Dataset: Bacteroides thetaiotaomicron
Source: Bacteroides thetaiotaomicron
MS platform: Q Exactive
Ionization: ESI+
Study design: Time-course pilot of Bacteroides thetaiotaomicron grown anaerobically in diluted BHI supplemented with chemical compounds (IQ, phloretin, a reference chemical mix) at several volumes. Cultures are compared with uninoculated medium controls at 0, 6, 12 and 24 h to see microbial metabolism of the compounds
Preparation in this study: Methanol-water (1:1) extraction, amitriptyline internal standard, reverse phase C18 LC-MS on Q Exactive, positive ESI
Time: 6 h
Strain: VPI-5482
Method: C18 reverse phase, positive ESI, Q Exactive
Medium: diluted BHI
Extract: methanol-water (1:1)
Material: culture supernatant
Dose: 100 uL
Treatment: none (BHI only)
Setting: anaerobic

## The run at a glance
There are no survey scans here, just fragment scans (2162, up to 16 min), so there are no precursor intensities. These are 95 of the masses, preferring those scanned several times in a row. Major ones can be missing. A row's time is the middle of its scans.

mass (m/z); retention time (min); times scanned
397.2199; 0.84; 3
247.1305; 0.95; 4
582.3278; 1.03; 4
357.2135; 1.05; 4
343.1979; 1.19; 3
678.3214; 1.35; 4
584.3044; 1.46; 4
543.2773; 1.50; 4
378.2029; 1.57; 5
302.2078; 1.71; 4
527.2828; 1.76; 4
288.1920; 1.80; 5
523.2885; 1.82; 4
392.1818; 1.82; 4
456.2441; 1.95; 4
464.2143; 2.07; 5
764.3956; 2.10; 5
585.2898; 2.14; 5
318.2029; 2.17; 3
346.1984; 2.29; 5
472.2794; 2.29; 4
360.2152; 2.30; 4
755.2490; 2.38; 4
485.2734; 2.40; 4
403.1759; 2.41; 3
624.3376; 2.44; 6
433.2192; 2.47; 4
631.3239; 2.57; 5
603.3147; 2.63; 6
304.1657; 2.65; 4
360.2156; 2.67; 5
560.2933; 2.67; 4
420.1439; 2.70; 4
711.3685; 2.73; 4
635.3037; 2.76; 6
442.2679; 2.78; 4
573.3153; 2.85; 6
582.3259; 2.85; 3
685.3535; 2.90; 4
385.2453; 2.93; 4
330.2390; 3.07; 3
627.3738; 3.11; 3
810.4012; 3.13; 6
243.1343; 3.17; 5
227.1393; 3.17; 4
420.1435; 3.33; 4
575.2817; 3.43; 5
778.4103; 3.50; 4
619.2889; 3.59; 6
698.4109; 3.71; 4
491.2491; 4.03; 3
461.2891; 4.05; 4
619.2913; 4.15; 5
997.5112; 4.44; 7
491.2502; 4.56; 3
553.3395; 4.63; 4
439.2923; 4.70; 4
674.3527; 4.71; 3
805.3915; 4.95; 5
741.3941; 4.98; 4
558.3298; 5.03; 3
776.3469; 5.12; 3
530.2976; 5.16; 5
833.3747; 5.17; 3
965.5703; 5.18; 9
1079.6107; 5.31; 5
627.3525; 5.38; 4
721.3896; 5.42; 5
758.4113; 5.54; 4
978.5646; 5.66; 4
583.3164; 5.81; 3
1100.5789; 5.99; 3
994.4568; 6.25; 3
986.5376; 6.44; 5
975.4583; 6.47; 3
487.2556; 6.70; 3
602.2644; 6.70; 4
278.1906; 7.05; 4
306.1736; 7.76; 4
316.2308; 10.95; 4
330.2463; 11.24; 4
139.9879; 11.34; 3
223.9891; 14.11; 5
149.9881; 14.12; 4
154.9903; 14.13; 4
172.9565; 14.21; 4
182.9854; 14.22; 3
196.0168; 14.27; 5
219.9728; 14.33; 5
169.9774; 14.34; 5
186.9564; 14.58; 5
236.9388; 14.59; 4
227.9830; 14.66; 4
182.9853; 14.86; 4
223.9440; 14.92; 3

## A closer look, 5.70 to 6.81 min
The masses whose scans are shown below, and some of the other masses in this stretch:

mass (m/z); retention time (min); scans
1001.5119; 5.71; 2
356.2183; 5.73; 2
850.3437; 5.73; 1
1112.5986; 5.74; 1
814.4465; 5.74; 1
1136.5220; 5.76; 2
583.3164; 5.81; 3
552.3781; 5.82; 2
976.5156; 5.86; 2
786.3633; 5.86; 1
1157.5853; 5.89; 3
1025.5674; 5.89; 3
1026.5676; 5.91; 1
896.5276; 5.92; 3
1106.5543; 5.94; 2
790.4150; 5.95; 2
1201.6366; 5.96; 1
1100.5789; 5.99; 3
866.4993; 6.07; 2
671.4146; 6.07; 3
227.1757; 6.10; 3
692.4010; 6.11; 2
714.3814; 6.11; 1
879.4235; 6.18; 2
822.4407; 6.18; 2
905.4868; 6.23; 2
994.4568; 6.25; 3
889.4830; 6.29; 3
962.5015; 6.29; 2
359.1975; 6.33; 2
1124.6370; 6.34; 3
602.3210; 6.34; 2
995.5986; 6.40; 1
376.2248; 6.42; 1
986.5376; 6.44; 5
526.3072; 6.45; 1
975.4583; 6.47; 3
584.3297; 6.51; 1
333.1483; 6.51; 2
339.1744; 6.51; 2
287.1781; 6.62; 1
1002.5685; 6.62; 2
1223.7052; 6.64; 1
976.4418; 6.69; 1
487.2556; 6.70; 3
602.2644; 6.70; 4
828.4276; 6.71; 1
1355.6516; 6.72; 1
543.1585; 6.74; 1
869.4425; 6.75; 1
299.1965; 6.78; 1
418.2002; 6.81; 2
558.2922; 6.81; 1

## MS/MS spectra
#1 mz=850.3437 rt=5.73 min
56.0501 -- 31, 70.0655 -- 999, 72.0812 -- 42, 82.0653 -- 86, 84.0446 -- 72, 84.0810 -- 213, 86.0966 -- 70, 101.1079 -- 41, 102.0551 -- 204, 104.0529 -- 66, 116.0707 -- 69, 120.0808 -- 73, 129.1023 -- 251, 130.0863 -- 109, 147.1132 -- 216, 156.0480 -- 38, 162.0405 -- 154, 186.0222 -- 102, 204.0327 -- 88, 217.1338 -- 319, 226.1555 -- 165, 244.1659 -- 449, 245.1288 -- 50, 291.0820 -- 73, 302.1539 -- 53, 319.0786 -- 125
Fragments with one fitting formula: 147.1132 C6H15N2O2+, 130.0863 C6H12NO2+, 129.1023 C6H13N2O+, 120.0808 C8H10N+, 116.0707 C5H10NO2+, 102.0551 C4H8NO2+, 86.0966 C5H12N+, 84.0810 C5H10N+, 84.0446 C4H6NO+, 82.0653 C5H8N+, 70.0655 C4H8N+. Possible markers: 84.0810 (lysine or pipecolate immonium), 70.0655 (proline immonium).

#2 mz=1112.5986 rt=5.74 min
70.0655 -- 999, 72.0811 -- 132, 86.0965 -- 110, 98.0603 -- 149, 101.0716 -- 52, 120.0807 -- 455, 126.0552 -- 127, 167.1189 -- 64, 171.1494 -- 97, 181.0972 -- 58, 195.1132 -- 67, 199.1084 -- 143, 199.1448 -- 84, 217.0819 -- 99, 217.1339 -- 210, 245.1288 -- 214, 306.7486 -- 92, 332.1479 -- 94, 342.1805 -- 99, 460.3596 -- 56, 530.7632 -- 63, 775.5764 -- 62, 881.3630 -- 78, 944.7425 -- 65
Fragments with one fitting formula: 171.1494 C9H19N2O+, 126.0552 C6H8NO2+, 120.0807 C8H10N+, 101.0716 C4H9N2O+, 98.0603 C5H8NO+, 86.0965 C5H12N+, 72.0811 C4H10N+, 70.0655 C4H8N+. Possible markers: 120.0807 (phenylalanine immonium), 70.0655 (proline immonium).

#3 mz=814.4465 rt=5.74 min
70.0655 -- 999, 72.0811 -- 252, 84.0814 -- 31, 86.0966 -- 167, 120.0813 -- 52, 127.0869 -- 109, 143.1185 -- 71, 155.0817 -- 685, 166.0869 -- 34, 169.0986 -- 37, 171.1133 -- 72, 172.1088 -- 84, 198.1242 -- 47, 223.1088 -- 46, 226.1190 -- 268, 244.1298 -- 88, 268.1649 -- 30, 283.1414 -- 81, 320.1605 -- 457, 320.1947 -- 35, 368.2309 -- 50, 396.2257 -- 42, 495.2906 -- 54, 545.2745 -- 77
Fragments with one fitting formula: 171.1133 C8H15N2O2+, 155.0817 C7H11N2O2+, 143.1185 C7H15N2O+, 127.0869 C6H11N2O+, 120.0813 C8H10N+, 86.0966 C5H12N+, 72.0811 C4H10N+, 70.0655 C4H8N+. Possible markers: 86.0966 (leucine or isoleucine immonium), 70.0655 (proline immonium).

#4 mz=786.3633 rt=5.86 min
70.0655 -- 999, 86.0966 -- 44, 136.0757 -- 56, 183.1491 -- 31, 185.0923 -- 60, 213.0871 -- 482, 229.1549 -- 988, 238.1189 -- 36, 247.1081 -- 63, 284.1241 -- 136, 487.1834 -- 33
C37H52N7O12+; most likely C37H51N7O12 as [M+H]+. No structure assigned.
Peak formulas, by exact mass: m/z 70.0655 C4H8N+; m/z 86.0966 C5H12N+; m/z 136.0757 C8H10NO+; m/z 185.0923 C8H13N2O3+; m/z 213.0871 C9H13N2O4+; m/z 229.1549 C11H21N2O3+; m/z 247.1081 C13H15N2O3+; m/z 284.1241 C12H18N3O5+

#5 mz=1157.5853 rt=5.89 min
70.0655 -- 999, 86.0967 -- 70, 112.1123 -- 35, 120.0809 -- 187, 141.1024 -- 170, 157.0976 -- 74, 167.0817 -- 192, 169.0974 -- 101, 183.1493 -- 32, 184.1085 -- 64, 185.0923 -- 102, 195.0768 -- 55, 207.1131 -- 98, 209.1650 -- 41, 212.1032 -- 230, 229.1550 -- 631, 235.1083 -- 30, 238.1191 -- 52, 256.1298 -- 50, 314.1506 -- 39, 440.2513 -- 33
Best ion formula, uncertain: C53H81N12O17+.
Peak formulas, by exact mass: m/z 70.0655 C4H8N+; m/z 86.0967 C5H12N+; m/z 120.0809 C8H10N+; m/z 141.1024 C7H13N2O+; m/z 157.0976 C7H13N2O2+; m/z 167.0817 C8H11N2O2+; m/z 169.0974 C8H13N2O2+; m/z 184.1085 C8H14N3O2+; m/z 185.0923 C8H13N2O3+; m/z 195.0768 C9H11N2O3+; m/z 207.1131 C11H15N2O2+; m/z 209.1650 C12H21N2O+; m/z 212.1032 C9H14N3O3+; m/z 229.1550 C11H21N2O3+; m/z 238.1191 C11H16N3O3+

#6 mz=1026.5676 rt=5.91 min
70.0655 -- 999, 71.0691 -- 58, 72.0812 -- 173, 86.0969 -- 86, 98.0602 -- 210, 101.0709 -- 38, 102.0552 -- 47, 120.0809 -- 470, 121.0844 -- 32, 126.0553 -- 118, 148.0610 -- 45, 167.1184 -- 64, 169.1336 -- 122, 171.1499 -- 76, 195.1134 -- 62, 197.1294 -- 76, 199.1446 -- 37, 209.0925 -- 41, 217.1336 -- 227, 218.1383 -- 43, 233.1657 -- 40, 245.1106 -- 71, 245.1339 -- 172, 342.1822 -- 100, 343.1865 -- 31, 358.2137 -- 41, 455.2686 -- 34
Best ion formula, uncertain: C50H77N10O13+. The selected precursor is its M+1 isotope peak.

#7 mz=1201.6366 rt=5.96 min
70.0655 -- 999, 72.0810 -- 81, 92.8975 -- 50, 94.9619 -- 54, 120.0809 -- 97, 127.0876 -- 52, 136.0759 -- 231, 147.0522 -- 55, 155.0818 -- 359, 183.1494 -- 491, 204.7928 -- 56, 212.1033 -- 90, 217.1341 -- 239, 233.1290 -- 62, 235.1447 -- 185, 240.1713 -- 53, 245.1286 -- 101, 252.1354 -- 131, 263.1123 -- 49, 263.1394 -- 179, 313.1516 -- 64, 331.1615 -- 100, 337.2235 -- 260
Fragments with one fitting formula: 155.0818 C7H11N2O2+, 136.0759 C8H10NO+, 120.0809 C8H10N+, 72.0810 C4H10N+, 70.0655 C4H8N+. Possible markers: 136.0759 (tyrosine immonium), 70.0655 (proline immonium).

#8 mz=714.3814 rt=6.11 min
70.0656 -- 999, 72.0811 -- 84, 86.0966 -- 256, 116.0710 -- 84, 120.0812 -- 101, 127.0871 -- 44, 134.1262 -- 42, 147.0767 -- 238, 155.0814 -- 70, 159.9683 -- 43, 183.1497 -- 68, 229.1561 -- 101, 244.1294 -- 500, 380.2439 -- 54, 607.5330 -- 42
Best ion formula, uncertain: C33H53N7NaO9+. Another ion of the same compound would help confirm this.
Peak formulas, by exact mass: m/z 70.0656 C4H8N+; m/z 72.0811 C4H10N+; m/z 86.0966 C5H12N+; m/z 116.0710 C5H10NO2+; m/z 120.0812 C8H10N+; m/z 127.0871 C6H11N2O+; m/z 147.0767 C5H11N2O3+; m/z 155.0814 C7H11N2O2+; m/z 183.1497 C10H19N2O+; m/z 229.1561 C14H22NaO+; m/z 244.1294 C10H18N3O4+

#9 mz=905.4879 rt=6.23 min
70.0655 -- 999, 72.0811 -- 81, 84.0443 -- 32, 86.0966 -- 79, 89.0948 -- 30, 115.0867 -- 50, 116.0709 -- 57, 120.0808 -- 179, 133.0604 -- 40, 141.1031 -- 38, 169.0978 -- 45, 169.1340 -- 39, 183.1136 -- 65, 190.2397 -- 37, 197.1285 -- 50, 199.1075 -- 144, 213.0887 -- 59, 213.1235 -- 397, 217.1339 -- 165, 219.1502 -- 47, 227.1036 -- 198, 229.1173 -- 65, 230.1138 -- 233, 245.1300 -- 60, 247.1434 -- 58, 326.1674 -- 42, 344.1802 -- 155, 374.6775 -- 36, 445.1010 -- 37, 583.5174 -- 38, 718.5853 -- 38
Fragments with one fitting formula: 120.0808 C8H10N+, 116.0709 C5H10NO2+, 86.0966 C5H12N+, 72.0811 C4H10N+, 70.0655 C4H8N+. Possible markers: 120.0808 (phenylalanine immonium), 70.0655 (proline immonium).

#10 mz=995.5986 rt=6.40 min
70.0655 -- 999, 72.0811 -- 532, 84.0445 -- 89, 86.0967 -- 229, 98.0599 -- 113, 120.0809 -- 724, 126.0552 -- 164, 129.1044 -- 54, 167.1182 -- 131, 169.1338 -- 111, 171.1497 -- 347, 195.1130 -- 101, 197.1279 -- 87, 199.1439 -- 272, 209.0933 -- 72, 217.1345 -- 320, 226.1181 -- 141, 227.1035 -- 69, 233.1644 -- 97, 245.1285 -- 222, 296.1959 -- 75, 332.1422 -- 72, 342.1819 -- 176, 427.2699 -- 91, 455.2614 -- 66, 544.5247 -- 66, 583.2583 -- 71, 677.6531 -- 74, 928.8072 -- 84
Best ion formula, uncertain: C50H79N10O11+.
Peak formulas, by exact mass: m/z 70.0655 C4H8N+; m/z 72.0811 C4H10N+; m/z 84.0445 C4H6NO+; m/z 86.0967 C5H12N+; m/z 98.0599 C5H8NO+; m/z 120.0809 C8H10N+; m/z 126.0552 C6H8NO2+; m/z 167.1182 C9H15N2O+; m/z 169.1338 C9H17N2O+; m/z 171.1497 C9H19N2O+; m/z 195.1130 C10H15N2O2+; m/z 197.1279 C10H17N2O2+; m/z 199.1439 C10H19N2O2+; m/z 217.1345 C13H17N2O+; m/z 226.1181 C10H16N3O3+; m/z 233.1644 C14H21N2O+; m/z 245.1285 C14H17N2O2+; m/z 342.1819 C19H24N3O3+; m/z 583.2583 C22H35N10O9+

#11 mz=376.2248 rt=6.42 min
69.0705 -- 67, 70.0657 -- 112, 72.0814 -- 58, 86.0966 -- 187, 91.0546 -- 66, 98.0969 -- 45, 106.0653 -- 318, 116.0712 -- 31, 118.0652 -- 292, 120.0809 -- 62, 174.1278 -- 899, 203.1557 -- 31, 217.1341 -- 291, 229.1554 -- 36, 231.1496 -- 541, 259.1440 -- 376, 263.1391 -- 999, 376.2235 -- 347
Best ion formula, uncertain: C20H30N3O4+. Likely class: Carboxylic acids and derivatives.
Peak formulas, by exact mass: m/z 69.0705 C5H9+; m/z 70.0657 C4H8N+; m/z 72.0814 C4H10N+; m/z 86.0966 C5H12N+; m/z 91.0546 C7H7+; m/z 98.0969 C6H12N+; m/z 106.0653 C7H8N+; m/z 118.0652 C8H8N+; m/z 120.0809 C8H10N+; m/z 174.1278 C12H16N+; m/z 217.1341 C13H17N2O+; m/z 231.1496 C14H19N2O+; m/z 259.1440 C15H19N2O2+; m/z 263.1391 C14H19N2O3+; m/z 376.2235 precursor

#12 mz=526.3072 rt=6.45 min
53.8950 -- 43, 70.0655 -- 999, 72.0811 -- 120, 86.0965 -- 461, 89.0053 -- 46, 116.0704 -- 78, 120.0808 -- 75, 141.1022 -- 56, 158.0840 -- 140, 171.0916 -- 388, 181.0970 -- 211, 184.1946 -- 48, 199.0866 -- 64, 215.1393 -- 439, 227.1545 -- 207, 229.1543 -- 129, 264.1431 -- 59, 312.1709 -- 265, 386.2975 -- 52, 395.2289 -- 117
Candidate ion formulas, none certain: C33H40N3O3+, score 0.34. Fragments with one fitting formula: 171.0916 C11H11N2+, 141.1022 C7H13N2O+, 120.0808 C8H10N+, 116.0704 C5H10NO2+, 86.0965 C5H12N+, 72.0811 C4H10N+, 70.0655 C4H8N+. Possible markers: 86.0965 (leucine or isoleucine immonium), 70.0655 (proline immonium).

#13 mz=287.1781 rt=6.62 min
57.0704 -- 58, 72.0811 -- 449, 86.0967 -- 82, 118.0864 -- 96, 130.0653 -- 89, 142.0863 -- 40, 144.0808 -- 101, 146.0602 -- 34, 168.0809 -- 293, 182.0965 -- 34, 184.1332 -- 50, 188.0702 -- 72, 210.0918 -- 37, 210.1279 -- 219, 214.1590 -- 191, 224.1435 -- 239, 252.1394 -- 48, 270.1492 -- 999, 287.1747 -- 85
Fragments with one fitting formula: 118.0864 C5H12NO2+, 86.0967 C5H12N+, 72.0811 C4H10N+, 57.0704 C4H9+.

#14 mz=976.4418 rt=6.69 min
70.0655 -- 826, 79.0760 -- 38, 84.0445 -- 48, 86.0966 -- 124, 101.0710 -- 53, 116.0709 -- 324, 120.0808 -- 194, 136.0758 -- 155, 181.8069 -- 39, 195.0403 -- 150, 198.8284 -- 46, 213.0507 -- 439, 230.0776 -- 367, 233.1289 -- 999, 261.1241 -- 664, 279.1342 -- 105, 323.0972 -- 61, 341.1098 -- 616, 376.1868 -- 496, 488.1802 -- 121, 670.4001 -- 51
Best ion formula, uncertain: C47H62N9O14+.
Peak formulas, by exact mass: m/z 70.0655 C4H8N+; m/z 84.0445 C4H6NO+; m/z 86.0966 C5H12N+; m/z 101.0710 C4H9N2O+; m/z 116.0709 C5H10NO2+; m/z 120.0808 C8H10N+; m/z 136.0758 C8H10NO+; m/z 195.0403 C8H7N2O4+; m/z 213.0507 C8H9N2O5+; m/z 230.0776 C8H12N3O5+; m/z 233.1289 C13H17N2O2+; m/z 261.1241 C14H17N2O3+; m/z 279.1342 C14H19N2O4+; m/z 323.0972 C12H19O10+; m/z 376.1868 C19H26N3O5+

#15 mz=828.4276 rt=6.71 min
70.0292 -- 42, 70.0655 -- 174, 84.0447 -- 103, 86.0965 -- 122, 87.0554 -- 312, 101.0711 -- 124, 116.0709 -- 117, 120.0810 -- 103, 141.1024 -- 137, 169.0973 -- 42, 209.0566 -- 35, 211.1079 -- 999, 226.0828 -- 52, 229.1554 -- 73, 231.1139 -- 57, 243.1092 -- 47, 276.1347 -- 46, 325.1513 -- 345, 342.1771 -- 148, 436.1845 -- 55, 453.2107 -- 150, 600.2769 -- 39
Fragments with one fitting formula: 141.1024 C7H13N2O+, 120.0810 C8H10N+, 116.0709 C5H10NO2+, 101.0711 C4H9N2O+, 87.0554 C3H7N2O+, 86.0965 C5H12N+, 84.0447 C4H6NO+, 70.0655 C4H8N+. Possible markers: 70.0655 (proline immonium).

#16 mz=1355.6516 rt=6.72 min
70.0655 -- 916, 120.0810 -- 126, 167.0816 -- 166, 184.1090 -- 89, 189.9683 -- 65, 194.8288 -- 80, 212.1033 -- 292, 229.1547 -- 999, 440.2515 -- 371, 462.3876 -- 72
Fragments with one fitting formula: 167.0816 C8H11N2O2+, 120.0810 C8H10N+, 70.0655 C4H8N+. Possible markers: 70.0655 (proline immonium).

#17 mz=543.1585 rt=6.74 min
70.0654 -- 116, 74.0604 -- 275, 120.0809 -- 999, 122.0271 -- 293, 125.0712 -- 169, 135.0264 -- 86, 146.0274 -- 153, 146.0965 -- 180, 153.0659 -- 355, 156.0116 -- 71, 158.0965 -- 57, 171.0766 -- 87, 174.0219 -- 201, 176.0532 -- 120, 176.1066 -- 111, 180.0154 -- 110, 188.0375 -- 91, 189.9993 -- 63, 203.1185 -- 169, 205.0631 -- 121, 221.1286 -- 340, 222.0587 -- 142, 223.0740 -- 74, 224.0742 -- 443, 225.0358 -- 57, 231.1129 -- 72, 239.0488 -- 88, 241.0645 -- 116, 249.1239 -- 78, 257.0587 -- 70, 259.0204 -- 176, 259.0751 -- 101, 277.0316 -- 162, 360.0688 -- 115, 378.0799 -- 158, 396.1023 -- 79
C22H31N4O8S2+; most likely C22H30N4O8S2 as [M+H]+. No structure assigned.
Peak formulas, by exact mass: m/z 70.0654 C4H8N+; m/z 74.0604 C3H8NO+; m/z 120.0809 C8H10N+; m/z 122.0271 C3H8NO2S+; m/z 125.0712 C6H9N2O+; m/z 135.0264 C8H7S+; m/z 146.0274 C5H8NO2S+; m/z 146.0965 C10H12N+; m/z 153.0659 C7H9N2O2+; m/z 156.0116 C6H6NO2S+; m/z 158.0965 C11H12N+; m/z 171.0766 C7H11N2O3+; m/z 174.0219 C6H8NO3S+; m/z 176.0532 C10H10NS+; m/z 176.1066 C11H14NO+; m/z 180.0154 C5H10NO2S2+; m/z 188.0375 C7H10NO3S+; m/z 203.1185 C12H15N2O+; m/z 205.0631 C13H7N3+•; m/z 221.1286 C12H17N2O2+; m/z 222.0587 C11H12NO2S+; m/z 224.0742 C11H14NO2S+; m/z 231.1129 C13H15N2O2+; m/z 249.1239 C13H17N2O3+; m/z 257.0587 C10H13N2O4S+; m/z 396.1023 C20H18N3O4S+

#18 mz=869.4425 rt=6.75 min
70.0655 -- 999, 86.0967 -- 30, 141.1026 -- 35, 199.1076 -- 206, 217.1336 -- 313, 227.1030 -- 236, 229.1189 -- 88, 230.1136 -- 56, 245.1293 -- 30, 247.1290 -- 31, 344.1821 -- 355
Best ion formula, uncertain: C42H61N8O12+.
Peak formulas, by exact mass: m/z 70.0655 C4H8N+; m/z 199.1076 C9H15N2O3+; m/z 217.1336 C13H17N2O+; m/z 227.1030 C10H15N2O4+; m/z 230.1136 C9H16N3O4+

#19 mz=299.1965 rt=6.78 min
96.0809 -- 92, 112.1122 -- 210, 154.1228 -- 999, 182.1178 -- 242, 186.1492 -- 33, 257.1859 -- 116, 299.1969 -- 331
C15H27N2O4+; most likely C15H26N2O4 as [M+H]+. No structure assigned.
Peak formulas, by exact mass: m/z 96.0809 C6H10N+; m/z 112.1122 C7H14N+; m/z 154.1228 C9H16NO+; m/z 182.1178 C10H16NO2+; m/z 257.1859 C13H25N2O3+ (loss of C2H2O); m/z 299.1969 precursor

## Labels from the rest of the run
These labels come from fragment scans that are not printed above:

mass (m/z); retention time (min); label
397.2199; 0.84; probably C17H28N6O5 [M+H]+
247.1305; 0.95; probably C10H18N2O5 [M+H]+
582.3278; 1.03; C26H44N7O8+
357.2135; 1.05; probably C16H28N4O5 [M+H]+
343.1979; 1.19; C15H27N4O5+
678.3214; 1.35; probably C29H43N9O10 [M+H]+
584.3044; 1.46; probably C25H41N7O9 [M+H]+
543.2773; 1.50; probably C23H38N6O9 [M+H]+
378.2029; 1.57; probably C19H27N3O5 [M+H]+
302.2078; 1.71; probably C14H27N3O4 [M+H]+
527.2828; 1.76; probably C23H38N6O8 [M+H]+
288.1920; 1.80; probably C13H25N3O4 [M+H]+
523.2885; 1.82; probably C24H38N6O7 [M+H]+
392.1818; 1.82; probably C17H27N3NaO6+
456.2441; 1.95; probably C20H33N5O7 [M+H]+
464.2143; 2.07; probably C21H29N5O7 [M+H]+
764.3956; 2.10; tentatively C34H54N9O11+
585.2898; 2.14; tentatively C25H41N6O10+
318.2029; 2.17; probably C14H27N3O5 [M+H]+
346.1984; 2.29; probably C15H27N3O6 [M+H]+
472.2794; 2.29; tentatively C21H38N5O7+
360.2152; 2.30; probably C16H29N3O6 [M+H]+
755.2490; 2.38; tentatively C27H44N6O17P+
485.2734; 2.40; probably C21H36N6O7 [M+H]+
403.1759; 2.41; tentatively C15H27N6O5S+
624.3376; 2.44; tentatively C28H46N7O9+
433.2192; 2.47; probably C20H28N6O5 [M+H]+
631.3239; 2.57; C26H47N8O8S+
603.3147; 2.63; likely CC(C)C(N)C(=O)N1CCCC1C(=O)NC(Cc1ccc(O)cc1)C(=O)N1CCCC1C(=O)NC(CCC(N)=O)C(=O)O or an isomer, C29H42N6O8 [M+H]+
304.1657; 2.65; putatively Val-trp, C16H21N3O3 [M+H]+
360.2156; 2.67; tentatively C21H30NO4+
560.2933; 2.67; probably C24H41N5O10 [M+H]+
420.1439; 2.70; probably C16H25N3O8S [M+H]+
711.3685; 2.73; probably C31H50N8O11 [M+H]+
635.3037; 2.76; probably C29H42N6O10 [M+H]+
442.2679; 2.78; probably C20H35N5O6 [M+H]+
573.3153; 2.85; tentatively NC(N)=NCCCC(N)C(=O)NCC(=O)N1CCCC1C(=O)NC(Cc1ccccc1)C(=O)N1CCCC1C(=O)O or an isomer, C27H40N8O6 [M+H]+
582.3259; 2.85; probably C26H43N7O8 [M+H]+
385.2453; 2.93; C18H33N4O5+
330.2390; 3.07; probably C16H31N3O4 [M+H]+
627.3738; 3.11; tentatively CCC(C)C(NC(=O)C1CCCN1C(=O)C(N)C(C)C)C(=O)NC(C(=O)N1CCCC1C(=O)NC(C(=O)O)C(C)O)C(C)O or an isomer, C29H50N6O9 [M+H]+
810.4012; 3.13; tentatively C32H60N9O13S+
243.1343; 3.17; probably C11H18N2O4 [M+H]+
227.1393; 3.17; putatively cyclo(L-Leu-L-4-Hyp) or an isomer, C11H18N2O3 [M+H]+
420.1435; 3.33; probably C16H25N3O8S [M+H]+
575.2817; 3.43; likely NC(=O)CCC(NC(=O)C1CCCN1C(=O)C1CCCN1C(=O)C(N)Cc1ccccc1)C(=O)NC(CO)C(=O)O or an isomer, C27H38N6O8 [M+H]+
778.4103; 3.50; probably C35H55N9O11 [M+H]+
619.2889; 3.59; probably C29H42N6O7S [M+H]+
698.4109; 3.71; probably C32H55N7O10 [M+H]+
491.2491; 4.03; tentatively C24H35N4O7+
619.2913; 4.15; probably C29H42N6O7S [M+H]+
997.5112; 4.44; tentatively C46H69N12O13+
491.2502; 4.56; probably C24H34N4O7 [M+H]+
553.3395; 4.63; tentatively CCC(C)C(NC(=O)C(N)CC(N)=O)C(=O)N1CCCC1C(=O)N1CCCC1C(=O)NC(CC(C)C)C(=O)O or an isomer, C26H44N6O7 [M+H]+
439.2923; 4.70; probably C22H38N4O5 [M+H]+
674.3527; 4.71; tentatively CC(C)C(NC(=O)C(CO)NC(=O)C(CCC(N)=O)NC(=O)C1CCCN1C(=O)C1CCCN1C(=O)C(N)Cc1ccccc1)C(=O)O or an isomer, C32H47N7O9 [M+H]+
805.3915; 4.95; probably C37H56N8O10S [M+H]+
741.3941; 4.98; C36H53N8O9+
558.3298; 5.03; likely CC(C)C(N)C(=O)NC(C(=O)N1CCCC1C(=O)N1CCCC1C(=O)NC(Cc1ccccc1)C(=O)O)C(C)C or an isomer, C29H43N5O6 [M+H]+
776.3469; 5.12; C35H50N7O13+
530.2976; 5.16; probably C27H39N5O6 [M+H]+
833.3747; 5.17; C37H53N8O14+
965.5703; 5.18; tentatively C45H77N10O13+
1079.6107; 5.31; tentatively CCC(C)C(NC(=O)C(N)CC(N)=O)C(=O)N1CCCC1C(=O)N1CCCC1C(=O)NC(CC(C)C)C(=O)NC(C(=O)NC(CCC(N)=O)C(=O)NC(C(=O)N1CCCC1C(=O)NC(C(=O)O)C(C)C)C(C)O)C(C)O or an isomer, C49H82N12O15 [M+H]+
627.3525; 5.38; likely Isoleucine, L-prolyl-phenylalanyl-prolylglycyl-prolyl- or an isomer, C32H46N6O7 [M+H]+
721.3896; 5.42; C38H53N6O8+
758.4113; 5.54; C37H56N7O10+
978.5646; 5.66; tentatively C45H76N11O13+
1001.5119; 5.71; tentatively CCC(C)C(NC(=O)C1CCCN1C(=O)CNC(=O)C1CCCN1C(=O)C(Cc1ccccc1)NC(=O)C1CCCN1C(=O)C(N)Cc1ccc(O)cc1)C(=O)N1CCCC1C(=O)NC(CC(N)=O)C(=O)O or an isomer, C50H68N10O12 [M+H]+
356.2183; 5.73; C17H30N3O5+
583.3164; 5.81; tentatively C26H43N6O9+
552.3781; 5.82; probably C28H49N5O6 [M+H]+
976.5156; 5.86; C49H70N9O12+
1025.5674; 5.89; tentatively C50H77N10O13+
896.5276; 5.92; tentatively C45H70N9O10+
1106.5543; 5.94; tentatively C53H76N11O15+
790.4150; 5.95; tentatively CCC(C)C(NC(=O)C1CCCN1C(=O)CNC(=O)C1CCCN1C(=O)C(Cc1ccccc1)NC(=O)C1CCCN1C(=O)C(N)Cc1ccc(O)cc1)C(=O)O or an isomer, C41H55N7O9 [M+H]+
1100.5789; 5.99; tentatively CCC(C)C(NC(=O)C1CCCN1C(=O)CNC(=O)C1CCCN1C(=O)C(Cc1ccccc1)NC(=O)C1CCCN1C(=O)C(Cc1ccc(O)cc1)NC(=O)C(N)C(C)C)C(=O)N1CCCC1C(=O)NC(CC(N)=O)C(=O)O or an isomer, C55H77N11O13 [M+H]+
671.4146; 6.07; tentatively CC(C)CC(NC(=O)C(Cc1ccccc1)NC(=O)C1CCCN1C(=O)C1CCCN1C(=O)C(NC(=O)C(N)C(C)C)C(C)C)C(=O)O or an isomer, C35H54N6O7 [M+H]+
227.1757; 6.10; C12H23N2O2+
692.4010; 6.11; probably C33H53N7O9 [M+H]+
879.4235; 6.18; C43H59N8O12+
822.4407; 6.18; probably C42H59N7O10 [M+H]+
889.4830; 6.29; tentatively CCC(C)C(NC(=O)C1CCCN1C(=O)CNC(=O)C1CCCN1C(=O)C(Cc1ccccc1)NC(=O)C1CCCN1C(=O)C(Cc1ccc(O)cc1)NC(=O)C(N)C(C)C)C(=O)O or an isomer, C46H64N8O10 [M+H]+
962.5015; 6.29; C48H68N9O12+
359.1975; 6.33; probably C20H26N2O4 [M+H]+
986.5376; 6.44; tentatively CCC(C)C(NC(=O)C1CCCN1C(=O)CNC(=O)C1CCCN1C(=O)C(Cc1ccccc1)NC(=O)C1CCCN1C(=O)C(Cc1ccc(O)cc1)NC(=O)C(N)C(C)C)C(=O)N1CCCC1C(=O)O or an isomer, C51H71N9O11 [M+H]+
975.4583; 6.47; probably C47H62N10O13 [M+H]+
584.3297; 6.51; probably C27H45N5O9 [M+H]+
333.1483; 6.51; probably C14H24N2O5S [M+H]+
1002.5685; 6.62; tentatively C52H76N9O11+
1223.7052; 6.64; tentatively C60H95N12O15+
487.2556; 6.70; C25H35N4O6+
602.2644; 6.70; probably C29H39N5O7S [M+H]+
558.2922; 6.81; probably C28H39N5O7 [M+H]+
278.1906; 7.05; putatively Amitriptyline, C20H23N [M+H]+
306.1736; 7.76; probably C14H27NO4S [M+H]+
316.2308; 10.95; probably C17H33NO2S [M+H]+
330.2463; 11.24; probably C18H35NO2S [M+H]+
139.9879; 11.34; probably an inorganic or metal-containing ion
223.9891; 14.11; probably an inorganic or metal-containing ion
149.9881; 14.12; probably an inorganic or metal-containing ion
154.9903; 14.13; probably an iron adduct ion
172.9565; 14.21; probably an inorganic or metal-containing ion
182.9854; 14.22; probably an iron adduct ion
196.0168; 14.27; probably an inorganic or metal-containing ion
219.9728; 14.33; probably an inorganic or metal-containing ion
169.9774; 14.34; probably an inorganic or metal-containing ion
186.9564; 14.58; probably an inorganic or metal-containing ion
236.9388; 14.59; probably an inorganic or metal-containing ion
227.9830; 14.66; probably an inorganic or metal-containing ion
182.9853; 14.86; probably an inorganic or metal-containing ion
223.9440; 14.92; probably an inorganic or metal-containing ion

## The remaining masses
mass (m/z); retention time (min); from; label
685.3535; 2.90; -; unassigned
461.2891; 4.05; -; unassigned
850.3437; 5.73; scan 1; unassigned
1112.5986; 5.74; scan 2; unassigned
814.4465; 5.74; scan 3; unassigned
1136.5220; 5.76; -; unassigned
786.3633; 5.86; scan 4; probably C37H51N7O12 [M+H]+
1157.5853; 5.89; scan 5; tentatively C53H81N12O17+
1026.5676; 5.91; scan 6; perhaps an isotope peak of C50H77N10O13+
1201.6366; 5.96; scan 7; unassigned
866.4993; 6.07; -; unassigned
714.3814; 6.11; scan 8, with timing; probably [M+Na]+ of the molecule that gives 692.4010 (C33H53N7O9)
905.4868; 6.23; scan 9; unassigned
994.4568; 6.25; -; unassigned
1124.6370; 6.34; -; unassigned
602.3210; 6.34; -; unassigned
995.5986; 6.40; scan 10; tentatively C50H79N10O11+
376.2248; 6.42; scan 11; tentatively C20H30N3O4+
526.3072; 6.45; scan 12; unassigned
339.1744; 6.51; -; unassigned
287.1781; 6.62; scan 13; unassigned
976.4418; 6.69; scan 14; tentatively C47H62N9O14+
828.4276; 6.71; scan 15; unassigned
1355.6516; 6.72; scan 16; unassigned
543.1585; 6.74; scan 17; probably C22H30N4O8S2 [M+H]+
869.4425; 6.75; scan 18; tentatively C42H61N8O12+
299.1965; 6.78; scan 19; probably C15H26N2O4 [M+H]+
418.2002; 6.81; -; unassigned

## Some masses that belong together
- At 6.11 min, 2 masses probably come from one molecule, C33H53N7O9: 692.4010 [M+H]+ and 714.3814 [M+Na]+.